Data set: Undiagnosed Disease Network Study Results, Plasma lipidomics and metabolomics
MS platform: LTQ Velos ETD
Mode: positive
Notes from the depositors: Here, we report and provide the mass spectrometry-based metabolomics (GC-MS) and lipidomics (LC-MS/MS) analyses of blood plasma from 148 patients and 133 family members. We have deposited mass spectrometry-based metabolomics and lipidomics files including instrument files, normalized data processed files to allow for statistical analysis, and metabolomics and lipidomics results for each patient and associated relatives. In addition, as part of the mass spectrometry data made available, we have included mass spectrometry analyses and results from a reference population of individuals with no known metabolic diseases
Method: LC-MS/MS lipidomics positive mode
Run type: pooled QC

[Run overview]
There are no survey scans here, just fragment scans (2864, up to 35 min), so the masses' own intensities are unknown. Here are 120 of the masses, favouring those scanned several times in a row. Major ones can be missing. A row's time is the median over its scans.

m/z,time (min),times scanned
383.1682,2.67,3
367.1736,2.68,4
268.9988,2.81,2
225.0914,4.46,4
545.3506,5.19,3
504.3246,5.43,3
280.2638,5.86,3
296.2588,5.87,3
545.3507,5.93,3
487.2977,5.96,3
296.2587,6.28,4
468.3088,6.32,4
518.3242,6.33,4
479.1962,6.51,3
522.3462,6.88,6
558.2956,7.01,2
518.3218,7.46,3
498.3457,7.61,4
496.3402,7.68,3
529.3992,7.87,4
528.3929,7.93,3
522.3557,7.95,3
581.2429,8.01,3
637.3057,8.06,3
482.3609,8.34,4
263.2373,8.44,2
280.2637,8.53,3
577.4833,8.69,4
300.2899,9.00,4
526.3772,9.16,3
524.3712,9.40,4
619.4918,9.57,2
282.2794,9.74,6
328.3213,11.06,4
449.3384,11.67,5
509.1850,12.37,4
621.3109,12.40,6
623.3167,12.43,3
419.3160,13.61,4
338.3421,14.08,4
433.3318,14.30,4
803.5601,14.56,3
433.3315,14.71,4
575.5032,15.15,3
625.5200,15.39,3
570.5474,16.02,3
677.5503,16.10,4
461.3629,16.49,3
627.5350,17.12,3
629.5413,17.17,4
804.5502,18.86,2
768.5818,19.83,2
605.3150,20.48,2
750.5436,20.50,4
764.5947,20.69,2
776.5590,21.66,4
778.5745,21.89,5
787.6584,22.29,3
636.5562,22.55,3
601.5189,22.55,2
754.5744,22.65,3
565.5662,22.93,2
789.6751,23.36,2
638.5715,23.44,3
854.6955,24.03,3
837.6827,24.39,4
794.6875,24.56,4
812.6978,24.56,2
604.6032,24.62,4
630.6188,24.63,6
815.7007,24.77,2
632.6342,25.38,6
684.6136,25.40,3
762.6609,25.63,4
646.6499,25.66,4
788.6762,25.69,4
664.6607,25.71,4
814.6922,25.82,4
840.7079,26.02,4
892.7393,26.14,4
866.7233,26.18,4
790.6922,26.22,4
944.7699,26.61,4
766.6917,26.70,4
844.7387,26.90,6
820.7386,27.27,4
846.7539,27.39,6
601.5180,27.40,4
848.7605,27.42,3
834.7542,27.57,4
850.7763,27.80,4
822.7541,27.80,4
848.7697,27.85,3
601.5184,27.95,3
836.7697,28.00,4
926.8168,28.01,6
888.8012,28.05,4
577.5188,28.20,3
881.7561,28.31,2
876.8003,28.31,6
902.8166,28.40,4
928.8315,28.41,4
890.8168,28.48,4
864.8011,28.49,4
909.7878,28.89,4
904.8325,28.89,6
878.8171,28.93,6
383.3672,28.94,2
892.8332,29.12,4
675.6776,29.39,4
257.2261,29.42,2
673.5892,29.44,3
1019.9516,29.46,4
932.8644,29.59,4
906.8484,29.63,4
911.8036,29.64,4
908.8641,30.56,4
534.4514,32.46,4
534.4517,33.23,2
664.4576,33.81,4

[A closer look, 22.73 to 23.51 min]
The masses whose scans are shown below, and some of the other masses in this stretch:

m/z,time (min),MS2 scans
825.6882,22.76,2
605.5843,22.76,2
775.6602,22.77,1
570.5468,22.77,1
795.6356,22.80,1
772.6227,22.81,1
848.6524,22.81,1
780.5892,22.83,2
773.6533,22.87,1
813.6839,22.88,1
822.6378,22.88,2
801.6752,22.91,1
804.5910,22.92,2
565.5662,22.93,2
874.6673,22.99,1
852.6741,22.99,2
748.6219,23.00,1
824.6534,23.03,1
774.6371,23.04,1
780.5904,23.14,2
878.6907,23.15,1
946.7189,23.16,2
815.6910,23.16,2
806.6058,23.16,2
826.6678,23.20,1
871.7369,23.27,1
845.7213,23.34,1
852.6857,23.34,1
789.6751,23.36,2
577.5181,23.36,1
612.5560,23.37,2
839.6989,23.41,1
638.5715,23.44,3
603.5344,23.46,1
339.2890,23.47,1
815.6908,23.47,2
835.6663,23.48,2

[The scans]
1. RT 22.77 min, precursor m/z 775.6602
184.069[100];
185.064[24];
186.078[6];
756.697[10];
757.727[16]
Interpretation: Ion formula probably C44H90N2O6P+. What was isolated is the M+2 isotope of that ion.

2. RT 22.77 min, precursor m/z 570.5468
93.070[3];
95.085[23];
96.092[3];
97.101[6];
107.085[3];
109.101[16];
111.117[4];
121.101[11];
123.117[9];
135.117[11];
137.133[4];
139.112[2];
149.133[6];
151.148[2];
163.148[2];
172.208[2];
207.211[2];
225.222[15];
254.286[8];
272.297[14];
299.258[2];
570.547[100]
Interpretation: Ion formula probably C35H72NO4+. A better scan would help confirm this. (p = 0.70).
Assigned peaks:
m/z 93.070 C7H9+
m/z 95.085 C7H11+
m/z 97.101 C7H13+
m/z 107.085 C8H11+
m/z 109.101 C8H13+
m/z 111.117 C8H15+
m/z 121.101 C9H13+
m/z 123.117 C9H15+
m/z 135.117 C10H15+
m/z 137.133 C10H17+
m/z 139.112 C9H15O+
m/z 149.133 C11H17+
m/z 151.148 C11H19+
m/z 163.148 C12H19+
m/z 207.211 C15H27+
m/z 225.222 C15H29O+
m/z 299.258 C18H35O3+
m/z 570.547 C35H72NO4+ (precursor)

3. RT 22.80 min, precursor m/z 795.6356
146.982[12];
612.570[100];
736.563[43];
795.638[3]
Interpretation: C44H89N2NaO6P+; most likely C44H89N2O6P as [M+Na]+. No structure assigned. (p = 0.76). Likely class: Sphingolipids.
Assigned peaks:
m/z 146.982 C2H5NaO4P+
m/z 736.563 C41H80NNaO6P+ loss of C3H9N
m/z 795.638 C44H89N2NaO6P+ (precursor)

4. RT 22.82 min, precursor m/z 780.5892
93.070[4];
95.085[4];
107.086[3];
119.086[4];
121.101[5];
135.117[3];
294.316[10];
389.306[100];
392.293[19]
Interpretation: The ion is C45H83NO7P+. (p = 1.00). Likely class: Glycerophospholipids.
Assigned peaks:
m/z 95.085 C7H11+
m/z 121.101 C9H13+
m/z 294.316 C20H40N+
m/z 389.306 C25H41O3+
m/z 392.293 C20H43NO4P+

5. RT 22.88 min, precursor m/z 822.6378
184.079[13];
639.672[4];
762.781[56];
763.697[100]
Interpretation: Ion formula probably C48H89NO7P+. Much of the strong signal is not assigned to this ion.

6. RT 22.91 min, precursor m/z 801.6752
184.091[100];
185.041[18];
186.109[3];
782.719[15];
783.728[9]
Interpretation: Ion formula probably C46H92N2O6P+. What was isolated is the M+2 isotope of that ion.

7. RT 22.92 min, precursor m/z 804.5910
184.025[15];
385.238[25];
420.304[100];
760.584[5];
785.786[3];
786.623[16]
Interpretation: The ion is C47H83NO7P+. (p = 0.98). Likely class: Glycerophospholipids. A better scan would help confirm this.
Assigned peaks:
m/z 385.238 C24H33O4+

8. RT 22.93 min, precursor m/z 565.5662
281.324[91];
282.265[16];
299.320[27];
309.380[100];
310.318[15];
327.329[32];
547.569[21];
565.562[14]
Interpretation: Ion formula probably C36H73N2O2+. A better scan would help confirm this. Much of the strong signal is not assigned to this ion.

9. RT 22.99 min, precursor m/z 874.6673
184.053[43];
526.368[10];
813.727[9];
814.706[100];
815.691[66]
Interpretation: Ion formula probably C52H93NO7P+. A better scan would help confirm this. Much of the strong signal is not assigned to this ion.

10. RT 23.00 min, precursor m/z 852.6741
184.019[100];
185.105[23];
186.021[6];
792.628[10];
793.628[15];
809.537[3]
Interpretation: Ion formula probably C50H93NO7P+. What was isolated is the M+2 isotope of that ion.

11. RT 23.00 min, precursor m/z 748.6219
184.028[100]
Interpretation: Ion formula probably C42H87NO7P+. (p = 0.56).
Assigned peaks:
m/z 184.028 C8H9O3P+•

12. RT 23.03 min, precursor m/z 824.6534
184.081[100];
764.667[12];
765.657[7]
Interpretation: Ion formula probably C48H91NO7P+. A better scan would help confirm this.

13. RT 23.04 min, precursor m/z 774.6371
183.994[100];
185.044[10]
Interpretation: Ion formula probably C44H89NO7P+.

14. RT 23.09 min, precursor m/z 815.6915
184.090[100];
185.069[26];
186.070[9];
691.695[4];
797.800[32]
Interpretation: Ion formula probably C47H94N2O6P+. What was isolated is the M+2 isotope of that ion.

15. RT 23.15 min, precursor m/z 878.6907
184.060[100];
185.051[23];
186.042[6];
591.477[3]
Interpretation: Tentatively the lipid PC O-44:6 (C52H94NO7P, [M+H]+). What was isolated is the M+2 isotope of that ion. (p = 0.52)

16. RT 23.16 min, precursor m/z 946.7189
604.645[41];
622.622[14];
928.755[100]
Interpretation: Ion formula probably C52H100NO13+. Much of the strong signal is not assigned to this ion.

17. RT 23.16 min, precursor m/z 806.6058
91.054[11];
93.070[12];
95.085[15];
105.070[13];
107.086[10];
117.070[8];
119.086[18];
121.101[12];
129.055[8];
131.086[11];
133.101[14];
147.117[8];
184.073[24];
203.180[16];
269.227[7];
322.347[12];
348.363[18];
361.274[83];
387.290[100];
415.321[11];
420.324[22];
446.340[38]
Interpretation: The ion is C47H85NO7P+. (p = 0.97). Likely class: Glycerophospholipids.
Assigned peaks:
m/z 91.054 C7H7+
m/z 93.070 C7H9+
m/z 95.085 C7H11+
m/z 105.070 C8H9+
m/z 107.086 C8H11+
m/z 117.070 C9H9+
m/z 119.086 C9H11+
m/z 121.101 C9H13+
m/z 129.055 C6H9O3+
m/z 131.086 C10H11+
m/z 133.101 C10H13+
m/z 147.117 C11H15+
m/z 184.073 C5H15NO4P+
m/z 203.180 C15H23+
m/z 269.227 C20H29+
m/z 322.347 C22H44N+
m/z 348.363 C24H46N+
m/z 361.274 C23H37O3+
m/z 387.290 C25H39O3+
m/z 415.321 C27H43O3+
m/z 420.324 C22H47NO4P+
m/z 446.340 C24H49NO4P+

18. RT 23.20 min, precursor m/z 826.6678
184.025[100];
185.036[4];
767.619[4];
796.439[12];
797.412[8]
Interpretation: Ion formula probably C48H93NO7P+. A better scan would help confirm this.

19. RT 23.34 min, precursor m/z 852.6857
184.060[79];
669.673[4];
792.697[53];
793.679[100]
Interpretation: Ion formula probably C50H95NO7P+. A better scan would help confirm this. (p = 0.69).
Assigned peaks:
m/z 184.060 C8H10NO4+

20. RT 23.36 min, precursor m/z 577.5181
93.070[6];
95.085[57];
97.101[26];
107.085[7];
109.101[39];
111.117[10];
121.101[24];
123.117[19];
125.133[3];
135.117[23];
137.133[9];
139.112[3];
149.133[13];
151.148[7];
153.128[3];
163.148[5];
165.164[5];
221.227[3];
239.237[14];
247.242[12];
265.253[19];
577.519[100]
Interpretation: The ion is C37H69O4+. (p = 1.00).
Assigned peaks:
m/z 93.070 C7H9+
m/z 95.085 C7H11+
m/z 97.101 C7H13+
m/z 107.085 C8H11+
m/z 109.101 C8H13+
m/z 111.117 C8H15+
m/z 121.101 C9H13+
m/z 123.117 C9H15+
m/z 125.133 C9H17+
m/z 135.117 C10H15+
m/z 137.133 C10H17+
m/z 139.112 C9H15O+
m/z 149.133 C11H17+
m/z 151.148 C11H19+
m/z 153.128 C10H17O+
m/z 163.148 C12H19+
m/z 165.164 C12H21+
m/z 221.227 C16H29+
m/z 239.237 C16H31O+
m/z 247.242 C18H31+
m/z 265.253 C18H33O+
m/z 577.519 C37H69O4+ (precursor)

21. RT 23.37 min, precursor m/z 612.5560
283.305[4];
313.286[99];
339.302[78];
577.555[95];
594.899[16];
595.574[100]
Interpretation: The ion is C37H74NO5+. A better scan would help confirm this. Much of the strong signal is not assigned to this ion.

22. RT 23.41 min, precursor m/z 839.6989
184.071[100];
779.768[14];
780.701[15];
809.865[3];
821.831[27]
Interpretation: Ion formula probably C49H96N2O6P+. A better scan would help confirm this. Much of the strong signal is not assigned to this ion.

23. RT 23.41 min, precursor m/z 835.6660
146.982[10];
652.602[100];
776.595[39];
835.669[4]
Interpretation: [M+Na]+ of SM 42:2;O2, C47H93N2O6P. (p = 0.94).
Assigned peaks:
m/z 146.982 C2H5NaO4P+
m/z 776.595 C44H84NNaO6P+ loss of C3H9N
m/z 835.669 C47H93N2NaO6P+ (precursor)

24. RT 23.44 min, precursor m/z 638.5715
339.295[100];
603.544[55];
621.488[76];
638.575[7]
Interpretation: Ion formula probably C39H76NO5+.

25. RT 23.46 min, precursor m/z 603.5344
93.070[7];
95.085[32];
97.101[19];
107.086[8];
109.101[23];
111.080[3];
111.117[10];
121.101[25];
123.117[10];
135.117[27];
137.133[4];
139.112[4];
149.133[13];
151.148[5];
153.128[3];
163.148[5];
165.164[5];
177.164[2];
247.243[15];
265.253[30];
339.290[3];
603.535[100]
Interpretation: The ion is C39H71O4+. (p = 1.00). Likely class: Glycerolipids.
Assigned peaks:
m/z 93.070 C7H9+
m/z 95.085 C7H11+
m/z 97.101 C7H13+
m/z 107.086 C8H11+
m/z 109.101 C8H13+
m/z 111.080 C7H11O+
m/z 111.117 C8H15+
m/z 121.101 C9H13+
m/z 123.117 C9H15+
m/z 135.117 C10H15+
m/z 137.133 C10H17+
m/z 139.112 C9H15O+
m/z 149.133 C11H17+
m/z 151.148 C11H19+
m/z 153.128 C10H17O+
m/z 163.148 C12H19+
m/z 165.164 C12H21+
m/z 177.164 C13H21+
m/z 247.243 C18H31+
m/z 265.253 C18H33O+
m/z 339.290 C21H39O3+
m/z 603.535 C39H71O4+ (precursor)

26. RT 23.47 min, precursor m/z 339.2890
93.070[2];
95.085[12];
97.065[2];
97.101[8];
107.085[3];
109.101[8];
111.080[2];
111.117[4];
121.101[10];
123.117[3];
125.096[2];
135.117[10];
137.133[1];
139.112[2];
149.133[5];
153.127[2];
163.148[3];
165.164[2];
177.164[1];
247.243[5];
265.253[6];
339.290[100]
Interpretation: The ion is C21H39O3+. May be an in-source fragment. (p = 1.00).
Assigned peaks:
m/z 93.070 C7H9+
m/z 95.085 C7H11+
m/z 97.065 C6H9O+
m/z 97.101 C7H13+
m/z 107.085 C8H11+
m/z 109.101 C8H13+
m/z 111.080 C7H11O+
m/z 111.117 C8H15+
m/z 121.101 C9H13+
m/z 123.117 C9H15+
m/z 125.096 C8H13O+
m/z 135.117 C10H15+
m/z 137.133 C10H17+
m/z 139.112 C9H15O+
m/z 149.133 C11H17+
m/z 153.127 C10H17O+
m/z 163.148 C12H19+
m/z 165.164 C12H21+
m/z 177.164 C13H21+
m/z 247.243 C18H31+ loss of C3H8O3
m/z 265.253 C18H33O+ loss of C3H6O2
m/z 339.290 C21H39O3+ (precursor)

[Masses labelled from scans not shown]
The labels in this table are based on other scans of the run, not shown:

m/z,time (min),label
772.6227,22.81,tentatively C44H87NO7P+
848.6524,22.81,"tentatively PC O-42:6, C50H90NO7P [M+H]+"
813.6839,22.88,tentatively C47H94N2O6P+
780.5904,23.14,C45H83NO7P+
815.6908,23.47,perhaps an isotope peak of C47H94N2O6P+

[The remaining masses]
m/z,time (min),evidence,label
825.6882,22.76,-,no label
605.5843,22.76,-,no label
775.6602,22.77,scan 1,perhaps an isotope peak of C44H90N2O6P+
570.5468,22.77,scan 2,tentatively C35H72NO4+
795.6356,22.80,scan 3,probably C44H89N2O6P [M+Na]+
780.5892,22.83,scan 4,C45H83NO7P+
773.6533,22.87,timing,probably [M+H]+ of the molecule that gives 795.6356 (C44H89N2O6P)
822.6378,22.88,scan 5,tentatively C48H89NO7P+ (the spectrum may be mixed)
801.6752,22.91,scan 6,perhaps an isotope peak of C46H92N2O6P+
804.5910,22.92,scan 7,probably C47H83NO7P+
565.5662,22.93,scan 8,tentatively C36H73N2O2+ (the spectrum may be mixed)
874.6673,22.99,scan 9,tentatively C52H93NO7P+ (the spectrum may be mixed)
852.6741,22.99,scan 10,perhaps an isotope peak of C50H93NO7P+
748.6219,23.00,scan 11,tentatively C42H87NO7P+
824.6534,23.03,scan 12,tentatively C48H91NO7P+
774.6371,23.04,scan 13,tentatively C44H89NO7P+
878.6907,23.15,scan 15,perhaps an isotope peak of C52H95NO7P+
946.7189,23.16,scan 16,tentatively C52H100NO13+ (the spectrum may be mixed)
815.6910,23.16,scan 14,perhaps an isotope peak of C47H94N2O6P+
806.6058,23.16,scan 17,C47H85NO7P+
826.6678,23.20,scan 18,tentatively C48H93NO7P+
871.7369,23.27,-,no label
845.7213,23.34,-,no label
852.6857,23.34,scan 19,tentatively C50H95NO7P+
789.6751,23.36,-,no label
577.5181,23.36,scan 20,C37H69O4+
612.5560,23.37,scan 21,probably C37H74NO5+ (the spectrum may be mixed)
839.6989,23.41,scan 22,tentatively C49H96N2O6P+ (the spectrum may be mixed)
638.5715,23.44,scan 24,tentatively C39H76NO5+
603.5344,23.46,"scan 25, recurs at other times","C39H71O4+ (perhaps background, or a peak's tail)"
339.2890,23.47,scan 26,C21H39O3+
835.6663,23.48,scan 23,"SM 42:2;O2, C47H93N2O6P [M+Na]+"

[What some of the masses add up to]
- At 22.80 min, 2 masses probably come from one molecule, C44H89N2O6P: 795.6356 [M+Na]+ and 773.6533 [M+H]+.